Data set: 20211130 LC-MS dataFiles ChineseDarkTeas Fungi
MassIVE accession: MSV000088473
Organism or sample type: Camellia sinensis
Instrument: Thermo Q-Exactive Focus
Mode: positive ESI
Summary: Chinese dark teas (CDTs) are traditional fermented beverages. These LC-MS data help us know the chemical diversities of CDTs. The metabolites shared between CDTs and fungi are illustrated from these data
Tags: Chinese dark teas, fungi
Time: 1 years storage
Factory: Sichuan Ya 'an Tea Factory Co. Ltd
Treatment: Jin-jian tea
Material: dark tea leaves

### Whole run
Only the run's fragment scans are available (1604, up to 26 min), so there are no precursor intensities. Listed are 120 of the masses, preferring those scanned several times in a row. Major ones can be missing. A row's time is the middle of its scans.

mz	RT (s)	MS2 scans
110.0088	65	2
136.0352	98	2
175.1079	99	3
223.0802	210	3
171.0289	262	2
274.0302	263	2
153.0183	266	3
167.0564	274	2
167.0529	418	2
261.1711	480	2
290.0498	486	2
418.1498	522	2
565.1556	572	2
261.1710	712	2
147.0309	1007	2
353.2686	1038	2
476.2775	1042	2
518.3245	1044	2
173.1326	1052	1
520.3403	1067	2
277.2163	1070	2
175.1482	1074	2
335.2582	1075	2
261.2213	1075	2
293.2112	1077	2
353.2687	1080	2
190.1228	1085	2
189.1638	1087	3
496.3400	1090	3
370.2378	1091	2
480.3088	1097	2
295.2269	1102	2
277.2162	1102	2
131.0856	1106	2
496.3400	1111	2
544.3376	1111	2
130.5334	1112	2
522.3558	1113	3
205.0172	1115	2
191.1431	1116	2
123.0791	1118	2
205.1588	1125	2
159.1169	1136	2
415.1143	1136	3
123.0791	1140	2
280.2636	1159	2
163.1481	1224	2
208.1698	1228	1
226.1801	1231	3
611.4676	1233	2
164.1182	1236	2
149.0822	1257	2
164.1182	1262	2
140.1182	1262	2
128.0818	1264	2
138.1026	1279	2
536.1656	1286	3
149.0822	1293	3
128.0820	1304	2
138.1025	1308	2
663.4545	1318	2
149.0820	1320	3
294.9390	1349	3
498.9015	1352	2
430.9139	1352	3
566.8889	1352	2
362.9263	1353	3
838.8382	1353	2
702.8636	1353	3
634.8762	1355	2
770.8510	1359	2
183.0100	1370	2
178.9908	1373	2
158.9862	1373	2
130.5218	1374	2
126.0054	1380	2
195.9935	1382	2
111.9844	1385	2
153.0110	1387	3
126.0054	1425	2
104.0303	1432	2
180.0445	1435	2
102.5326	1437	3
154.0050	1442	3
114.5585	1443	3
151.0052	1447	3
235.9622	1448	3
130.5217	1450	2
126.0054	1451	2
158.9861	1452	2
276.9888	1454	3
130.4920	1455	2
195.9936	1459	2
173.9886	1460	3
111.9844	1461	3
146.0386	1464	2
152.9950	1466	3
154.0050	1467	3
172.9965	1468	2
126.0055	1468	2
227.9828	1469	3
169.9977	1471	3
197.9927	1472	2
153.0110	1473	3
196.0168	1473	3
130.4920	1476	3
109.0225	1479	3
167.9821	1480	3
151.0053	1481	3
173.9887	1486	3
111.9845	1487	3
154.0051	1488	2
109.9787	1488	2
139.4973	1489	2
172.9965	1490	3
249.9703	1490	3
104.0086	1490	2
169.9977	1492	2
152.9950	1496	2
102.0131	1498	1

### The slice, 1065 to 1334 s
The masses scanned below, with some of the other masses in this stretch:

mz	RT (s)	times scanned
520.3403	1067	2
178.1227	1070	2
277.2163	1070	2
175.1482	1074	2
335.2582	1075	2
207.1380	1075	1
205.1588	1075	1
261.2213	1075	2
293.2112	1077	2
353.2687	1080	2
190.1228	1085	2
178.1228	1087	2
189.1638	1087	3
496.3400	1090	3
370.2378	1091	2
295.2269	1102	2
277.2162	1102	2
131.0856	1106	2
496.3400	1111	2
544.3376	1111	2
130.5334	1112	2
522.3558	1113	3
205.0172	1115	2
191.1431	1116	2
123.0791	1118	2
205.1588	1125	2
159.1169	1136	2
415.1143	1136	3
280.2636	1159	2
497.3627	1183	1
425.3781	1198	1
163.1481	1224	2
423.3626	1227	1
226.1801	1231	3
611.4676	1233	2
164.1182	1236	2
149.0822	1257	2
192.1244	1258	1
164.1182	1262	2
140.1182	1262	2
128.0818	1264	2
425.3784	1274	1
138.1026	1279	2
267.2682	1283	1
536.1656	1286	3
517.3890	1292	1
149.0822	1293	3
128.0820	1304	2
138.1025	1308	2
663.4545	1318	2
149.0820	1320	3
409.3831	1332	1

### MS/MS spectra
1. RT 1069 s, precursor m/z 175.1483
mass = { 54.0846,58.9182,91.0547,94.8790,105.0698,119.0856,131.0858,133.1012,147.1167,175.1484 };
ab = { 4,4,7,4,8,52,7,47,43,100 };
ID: Ion formula C13H19+; adduct and structure open.
Annotated peaks:
91.0547: C7H7+ (C6H12 lost)
105.0698: C8H9+ (C5H10 lost)
119.0856: C9H11+ (C4H8 lost)
131.0858: C10H11+ (C3H8 lost)
133.1012: C10H13+ (C3H6 lost)
147.1167: C11H15+ (C2H4 lost)
175.1484: C13H19+ (precursor)

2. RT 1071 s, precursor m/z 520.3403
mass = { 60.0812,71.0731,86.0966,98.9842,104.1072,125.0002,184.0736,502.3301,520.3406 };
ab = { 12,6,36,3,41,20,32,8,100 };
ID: Level 3: LPC 18:2 | C26H50NO7P | [M+H]+. The chain is known only by its carbons and double bonds.
Annotated peaks:
60.0812: C3H10N+
86.0966: C5H12N+
98.9842: H4O4P+
104.1072: C5H14NO+
125.0002: C2H6O4P+
184.0736: C5H15NO4P+
502.3301: C26H49NO6P+ (H2O lost)
520.3406: C26H51NO7P+ (precursor)

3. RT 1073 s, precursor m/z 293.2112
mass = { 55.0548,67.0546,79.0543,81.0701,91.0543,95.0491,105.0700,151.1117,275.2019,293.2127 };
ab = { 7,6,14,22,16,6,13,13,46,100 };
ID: Ion formula C18H29O3+; adduct and structure open. Likely class: Fatty Acyls.
Annotated peaks:
55.0548: C4H7+
67.0546: C5H7+
79.0543: C6H7+
81.0701: C6H9+
91.0543: C7H7+
95.0491: C6H7O+
105.0700: C8H9+
151.1117: C10H15O+
275.2019: C18H27O2+ (H2O lost)
293.2127: C18H29O3+ (precursor)

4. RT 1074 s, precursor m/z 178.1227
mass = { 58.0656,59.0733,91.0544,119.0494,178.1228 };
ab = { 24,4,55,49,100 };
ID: Ion formula C11H16NO+; adduct and structure open.
Annotated peaks:
58.0656: C3H8N+
91.0544: C7H7+ (C4H9NO lost)
119.0494: C8H7O+ (C3H9N lost)
178.1228: C11H16NO+ (precursor)
Ranked candidates for C11H16NO [M]+:
(3-formylphenyl)methyl-trimethylazanium, C[N+](C)(C)Cc1cccc(C=O)c1: 0.34
(2-formylphenyl)methyl-trimethylazanium, C[N+](C)(C)Cc1ccccc1C=O: 0.27
trimethyl(phenacyl)azanium, C[N+](C)(C)CC(=O)c1ccccc1: 0.16
(4-formylphenyl)methyl-trimethylazanium, C[N+](C)(C)Cc1ccc(C=O)cc1: 0.04
other: 0.19

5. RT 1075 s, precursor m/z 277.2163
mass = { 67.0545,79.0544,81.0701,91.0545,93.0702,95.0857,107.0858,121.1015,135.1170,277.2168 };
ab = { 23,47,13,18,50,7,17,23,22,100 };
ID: Ion formula C18H29O2+; adduct and structure open. Likely class: Fatty Acyls.
Annotated peaks:
67.0545: C5H7+
79.0544: C6H7+
81.0701: C6H9+
91.0545: C7H7+
93.0702: C7H9+
95.0857: C7H11+
107.0858: C8H11+
121.1015: C9H13+
135.1170: C10H15+
277.2168: C18H29O2+ (precursor)

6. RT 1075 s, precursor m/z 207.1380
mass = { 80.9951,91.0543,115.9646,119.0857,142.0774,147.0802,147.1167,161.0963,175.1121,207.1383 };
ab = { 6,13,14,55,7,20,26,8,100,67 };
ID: Ion formula C13H19O2+; adduct and structure open.
Annotated peaks:
91.0543: C7H7+
119.0857: C9H11+ (C4H8O2 lost)
147.0802: C10H11O+ (C3H8O lost)
147.1167: C11H15+ (C2H4O2 lost)
161.0963: C11H13O+ (C2H6O lost)
175.1121: C12H15O+ (CH4O lost)
207.1383: C13H19O2+ (precursor)

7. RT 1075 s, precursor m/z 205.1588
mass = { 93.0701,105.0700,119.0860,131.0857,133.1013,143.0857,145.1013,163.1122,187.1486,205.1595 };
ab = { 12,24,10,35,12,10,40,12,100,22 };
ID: Ion formula C14H21O+; adduct and structure open.
Annotated peaks:
93.0701: C7H9+
105.0700: C8H9+
119.0860: C9H11+ (C5H10O lost)
131.0857: C10H11+ (C4H10O lost)
133.1013: C10H13+ (C4H8O lost)
143.0857: C11H11+
145.1013: C11H13+ (C3H8O lost)
163.1122: C11H15O+ (C3H6 lost)
187.1486: C14H19+ (H2O lost)
205.1595: C14H21O+ (precursor)

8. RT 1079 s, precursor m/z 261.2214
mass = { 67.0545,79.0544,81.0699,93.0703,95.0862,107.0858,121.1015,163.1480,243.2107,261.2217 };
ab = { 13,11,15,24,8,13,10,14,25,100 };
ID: Ion formula C18H29O+; adduct and structure open.
Annotated peaks:
67.0545: C5H7+
79.0544: C6H7+
81.0699: C6H9+
93.0703: C7H9+
95.0862: C7H11+
107.0858: C8H11+
121.1015: C9H13+
163.1480: C12H19+ (C6H10O lost)
243.2107: C18H27+ (H2O lost)
261.2217: C18H29O+ (precursor)

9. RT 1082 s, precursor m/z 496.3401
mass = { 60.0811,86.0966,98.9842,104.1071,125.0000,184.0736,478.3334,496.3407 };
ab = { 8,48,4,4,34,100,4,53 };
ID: Level 3: LPC 16:0 | C24H50NO7P | [M+H]+. Branching and the place of the chain on the backbone are not determined.
Annotated peaks:
60.0811: C3H10N+
86.0966: C5H12N+
98.9842: H4O4P+
104.1071: C5H14NO+
125.0000: C2H6O4P+
184.0736: C5H15NO4P+
496.3407: C24H51NO7P+ (precursor)

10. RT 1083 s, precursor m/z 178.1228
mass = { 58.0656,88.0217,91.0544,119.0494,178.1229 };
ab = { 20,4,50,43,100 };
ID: Ion formula C11H16NO+; adduct and structure open.
Annotated peaks:
58.0656: C3H8N+
91.0544: C7H7+ (C4H9NO lost)
119.0494: C8H7O+ (C3H9N lost)
178.1229: C11H16NO+ (precursor)
Ranked candidates for C11H16NO [M]+:
(3-formylphenyl)methyl-trimethylazanium, C[N+](C)(C)Cc1cccc(C=O)c1: 0.34
(2-formylphenyl)methyl-trimethylazanium, C[N+](C)(C)Cc1ccccc1C=O: 0.27
trimethyl(phenacyl)azanium, C[N+](C)(C)CC(=O)c1ccccc1: 0.16
(4-formylphenyl)methyl-trimethylazanium, C[N+](C)(C)Cc1ccc(C=O)cc1: 0.04
other: 0.19

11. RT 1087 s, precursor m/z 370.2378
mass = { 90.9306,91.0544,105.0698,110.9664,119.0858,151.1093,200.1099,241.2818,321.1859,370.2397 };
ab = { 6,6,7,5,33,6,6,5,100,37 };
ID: Ion formula C23H32NO3+; adduct and structure open.
Annotated peaks:
91.0544: C7H7+
105.0698: C8H9+
119.0858: C9H11+
321.1859: C22H25O2+
370.2397: C23H32NO3+ (precursor)

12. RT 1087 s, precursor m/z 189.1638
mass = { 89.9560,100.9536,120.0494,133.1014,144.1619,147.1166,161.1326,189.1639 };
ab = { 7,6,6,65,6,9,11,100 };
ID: Ion formula C14H21+; adduct and structure open.
Annotated peaks:
133.1014: C10H13+ (C4H8 lost)
147.1166: C11H15+ (C3H6 lost)
161.1326: C12H17+ (C2H4 lost)
189.1639: C14H21+ (precursor)

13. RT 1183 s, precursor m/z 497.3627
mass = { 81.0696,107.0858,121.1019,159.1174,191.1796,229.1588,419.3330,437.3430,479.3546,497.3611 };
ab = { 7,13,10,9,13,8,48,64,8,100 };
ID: Ion formula C32H49O4+; adduct and structure open. Likely class: Prenol lipids.
Annotated peaks:
81.0696: C6H9+
107.0858: C8H11+
121.1019: C9H13+
159.1174: C12H15+
191.1796: C14H23+
229.1588: C16H21O+
437.3430: C30H45O2+ (C2H4O2 lost)
497.3611: C32H49O4+ (precursor)

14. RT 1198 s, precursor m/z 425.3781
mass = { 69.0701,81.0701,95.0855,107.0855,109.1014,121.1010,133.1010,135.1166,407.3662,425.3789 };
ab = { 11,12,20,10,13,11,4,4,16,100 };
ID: Ion formula C30H49O+; adduct and structure open. Likely class: Prenol lipids.
Annotated peaks:
69.0701: C5H9+
81.0701: C6H9+
95.0855: C7H11+
107.0855: C8H11+
109.1014: C8H13+
121.1010: C9H13+
133.1010: C10H13+
135.1166: C10H15+
425.3789: C30H49O+ (precursor)

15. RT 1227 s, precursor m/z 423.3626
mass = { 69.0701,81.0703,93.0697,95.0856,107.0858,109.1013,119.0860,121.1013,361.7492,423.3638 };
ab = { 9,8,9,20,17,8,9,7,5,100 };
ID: Ion formula C30H47O+; adduct and structure open.
Annotated peaks:
69.0701: C5H9+
81.0703: C6H9+
93.0697: C7H9+
95.0856: C7H11+
107.0858: C8H11+
109.1013: C8H13+
119.0860: C9H11+
121.1013: C9H13+
423.3638: C30H47O+ (precursor)

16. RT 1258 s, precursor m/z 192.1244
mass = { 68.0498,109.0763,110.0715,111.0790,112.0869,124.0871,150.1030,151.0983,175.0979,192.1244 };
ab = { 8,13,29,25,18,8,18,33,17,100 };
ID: Ion formula C9H14N5+; adduct and structure open.
Annotated peaks:
68.0498: C4H6N+
109.0763: C6H9N2+ (C3H5N3 lost)
110.0715: C5H8N3+ (C4H6N2 lost)
112.0869: C5H10N3+ (C4H4N2 lost)
124.0871: C6H10N3+ (C3H4N2 lost)
150.1030: C8H12N3+ (CH2N2 lost)
151.0983: C7H11N4+ (C2H3N lost)
175.0979: C9H11N4+ (NH3 lost)
192.1244: C9H14N5+ (precursor)

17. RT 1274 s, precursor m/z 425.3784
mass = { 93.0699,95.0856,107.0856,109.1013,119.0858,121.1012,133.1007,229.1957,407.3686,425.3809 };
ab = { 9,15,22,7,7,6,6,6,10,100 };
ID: Ion formula C30H49O+; adduct and structure open. Likely class: Prenol lipids.
Annotated peaks:
93.0699: C7H9+
95.0856: C7H11+
107.0856: C8H11+
109.1013: C8H13+
119.0858: C9H11+
121.1012: C9H13+
133.1007: C10H13+
229.1957: C17H25+
407.3686: C30H47+ (H2O lost)
425.3809: C30H49O+ (precursor)

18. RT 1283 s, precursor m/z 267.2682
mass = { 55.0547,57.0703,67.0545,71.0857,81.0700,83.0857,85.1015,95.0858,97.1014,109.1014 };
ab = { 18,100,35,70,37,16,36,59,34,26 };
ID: Ion formula C18H35O+; adduct and structure open. Likely class: Fatty Acyls.
Annotated peaks:
55.0547: C4H7+
57.0703: C4H9+
67.0545: C5H7+
71.0857: C5H11+
81.0700: C6H9+
83.0857: C6H11+
85.1015: C6H13+
95.0858: C7H11+
97.1014: C7H13+
109.1014: C8H13+

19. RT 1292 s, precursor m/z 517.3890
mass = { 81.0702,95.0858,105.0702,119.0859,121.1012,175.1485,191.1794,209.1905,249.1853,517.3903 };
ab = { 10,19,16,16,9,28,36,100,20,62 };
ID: Ion formula C32H53O5+; adduct and structure open. Likely class: Prenol lipids.
Annotated peaks:
81.0702: C6H9+
95.0858: C7H11+
105.0702: C8H9+
119.0859: C9H11+
121.1012: C9H13+
175.1485: C13H19+
191.1794: C14H23+
209.1905: C14H25O+
249.1853: C16H25O2+
517.3903: C32H53O5+ (precursor)

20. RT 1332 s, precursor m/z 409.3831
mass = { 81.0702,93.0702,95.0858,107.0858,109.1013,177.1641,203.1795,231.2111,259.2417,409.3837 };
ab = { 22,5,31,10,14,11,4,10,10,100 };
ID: Ion formula C30H49+; adduct and structure open.
Annotated peaks:
81.0702: C6H9+
93.0702: C7H9+
95.0858: C7H11+
107.0858: C8H11+
109.1013: C8H13+
177.1641: C13H21+
203.1795: C15H23+
231.2111: C17H27+
259.2417: C19H31+
409.3837: C30H49+ (precursor)

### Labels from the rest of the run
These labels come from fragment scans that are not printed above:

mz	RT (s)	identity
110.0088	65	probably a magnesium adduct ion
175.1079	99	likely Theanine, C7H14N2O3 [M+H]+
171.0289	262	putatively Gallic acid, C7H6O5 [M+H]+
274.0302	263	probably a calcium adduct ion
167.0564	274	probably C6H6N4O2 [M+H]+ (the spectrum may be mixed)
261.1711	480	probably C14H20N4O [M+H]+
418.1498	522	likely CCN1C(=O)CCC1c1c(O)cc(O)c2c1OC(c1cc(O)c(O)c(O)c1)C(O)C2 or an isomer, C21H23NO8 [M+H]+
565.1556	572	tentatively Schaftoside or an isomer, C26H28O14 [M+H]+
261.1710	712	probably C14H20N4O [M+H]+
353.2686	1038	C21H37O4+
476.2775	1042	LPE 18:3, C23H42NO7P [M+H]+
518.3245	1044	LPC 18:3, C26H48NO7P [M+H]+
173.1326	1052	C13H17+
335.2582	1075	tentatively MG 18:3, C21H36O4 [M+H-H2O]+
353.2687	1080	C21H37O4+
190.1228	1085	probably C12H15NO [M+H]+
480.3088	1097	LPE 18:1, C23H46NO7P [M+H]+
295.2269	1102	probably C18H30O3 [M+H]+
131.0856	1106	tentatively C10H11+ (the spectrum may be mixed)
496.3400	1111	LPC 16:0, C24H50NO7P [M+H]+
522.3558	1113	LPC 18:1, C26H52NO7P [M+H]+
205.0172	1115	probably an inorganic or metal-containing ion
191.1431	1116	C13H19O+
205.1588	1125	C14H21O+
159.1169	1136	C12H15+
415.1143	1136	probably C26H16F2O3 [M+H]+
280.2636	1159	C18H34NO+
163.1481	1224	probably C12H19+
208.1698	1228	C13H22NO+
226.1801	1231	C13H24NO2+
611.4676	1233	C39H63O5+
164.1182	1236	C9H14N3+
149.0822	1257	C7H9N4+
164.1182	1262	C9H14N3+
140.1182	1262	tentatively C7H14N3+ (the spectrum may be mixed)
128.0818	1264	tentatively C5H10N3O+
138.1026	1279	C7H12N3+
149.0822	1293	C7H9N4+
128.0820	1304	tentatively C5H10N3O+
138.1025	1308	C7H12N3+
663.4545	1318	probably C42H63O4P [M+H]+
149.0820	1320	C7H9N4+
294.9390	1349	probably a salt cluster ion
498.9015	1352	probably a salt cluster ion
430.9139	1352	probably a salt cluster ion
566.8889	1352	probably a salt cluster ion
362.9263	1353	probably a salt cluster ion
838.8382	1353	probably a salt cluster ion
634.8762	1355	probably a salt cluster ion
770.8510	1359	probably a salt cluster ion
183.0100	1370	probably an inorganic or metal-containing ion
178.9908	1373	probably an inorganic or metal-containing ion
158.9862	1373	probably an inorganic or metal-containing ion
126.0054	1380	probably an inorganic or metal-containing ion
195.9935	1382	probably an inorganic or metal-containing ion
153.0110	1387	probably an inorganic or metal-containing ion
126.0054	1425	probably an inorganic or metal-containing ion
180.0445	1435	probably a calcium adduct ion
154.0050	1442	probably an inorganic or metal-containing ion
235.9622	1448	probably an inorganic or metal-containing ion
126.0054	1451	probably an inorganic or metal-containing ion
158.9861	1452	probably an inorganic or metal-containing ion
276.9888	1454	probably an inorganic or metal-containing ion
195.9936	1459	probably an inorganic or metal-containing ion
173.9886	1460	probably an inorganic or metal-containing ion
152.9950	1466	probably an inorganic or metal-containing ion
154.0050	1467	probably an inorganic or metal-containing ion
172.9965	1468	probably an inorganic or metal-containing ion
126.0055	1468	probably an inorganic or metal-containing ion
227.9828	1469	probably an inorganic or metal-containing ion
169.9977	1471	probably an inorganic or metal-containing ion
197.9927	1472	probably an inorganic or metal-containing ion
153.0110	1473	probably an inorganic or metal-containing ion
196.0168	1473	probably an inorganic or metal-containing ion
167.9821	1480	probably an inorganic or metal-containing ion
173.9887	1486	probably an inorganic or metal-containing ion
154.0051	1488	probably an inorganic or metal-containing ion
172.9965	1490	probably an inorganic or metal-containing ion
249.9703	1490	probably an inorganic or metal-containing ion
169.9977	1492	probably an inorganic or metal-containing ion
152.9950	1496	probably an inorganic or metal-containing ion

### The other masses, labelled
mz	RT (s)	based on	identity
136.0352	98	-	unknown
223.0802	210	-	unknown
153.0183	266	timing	probably [M+H-H2O]+ of the molecule that gives 171.0289 (putatively Gallic acid)
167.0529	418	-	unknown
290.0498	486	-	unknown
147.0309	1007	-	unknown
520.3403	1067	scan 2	LPC 18:2, C26H50NO7P [M+H]+
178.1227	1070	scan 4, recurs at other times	C11H16NO+ (perhaps background, or a peak's tail)
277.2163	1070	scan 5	C18H29O2+
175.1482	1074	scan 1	C13H19+
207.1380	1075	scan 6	C13H19O2+
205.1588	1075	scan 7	C14H21O+
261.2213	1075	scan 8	C18H29O+
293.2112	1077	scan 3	C18H29O3+
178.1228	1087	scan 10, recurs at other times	C11H16NO+ (perhaps background, or a peak's tail)
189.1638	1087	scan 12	C14H21+
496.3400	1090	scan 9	LPC 16:0, C24H50NO7P [M+H]+
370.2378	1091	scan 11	C23H32NO3+
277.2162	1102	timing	probably [M+H-H2O]+ of the molecule that gives 295.2269 (C18H30O3)
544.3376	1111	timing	probably [M+Na]+ of the molecule that gives 522.3558 (LPC 18:1)
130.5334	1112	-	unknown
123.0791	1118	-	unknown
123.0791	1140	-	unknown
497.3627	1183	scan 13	C32H49O4+
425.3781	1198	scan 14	C30H49O+
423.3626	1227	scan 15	C30H47O+
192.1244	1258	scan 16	C9H14N5+
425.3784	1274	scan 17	C30H49O+
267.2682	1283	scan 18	C18H35O+
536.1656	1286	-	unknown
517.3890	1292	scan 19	C32H53O5+
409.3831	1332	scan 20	C30H49+
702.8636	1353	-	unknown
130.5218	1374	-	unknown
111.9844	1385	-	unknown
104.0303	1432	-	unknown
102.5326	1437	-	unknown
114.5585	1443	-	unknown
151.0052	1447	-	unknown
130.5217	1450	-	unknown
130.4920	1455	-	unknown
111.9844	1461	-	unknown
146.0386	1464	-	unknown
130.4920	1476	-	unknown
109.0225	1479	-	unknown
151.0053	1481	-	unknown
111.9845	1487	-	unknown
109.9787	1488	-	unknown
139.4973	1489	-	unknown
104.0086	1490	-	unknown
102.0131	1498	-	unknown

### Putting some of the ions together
- At 262 s, 2 masses probably come from one molecule, putatively Gallic acid (C7H6O5): 171.0289 [M+H]+ and 153.0183 [M+H-H2O]+.
- At 1102 s, 2 masses probably come from one molecule, C18H30O3: 295.2269 [M+H]+ and 277.2162 [M+H-H2O]+.
- At 1113 s, 2 masses probably come from one molecule, LPC 18:1 (C26H52NO7P): 522.3558 [M+H]+ and 544.3376 [M+Na]+.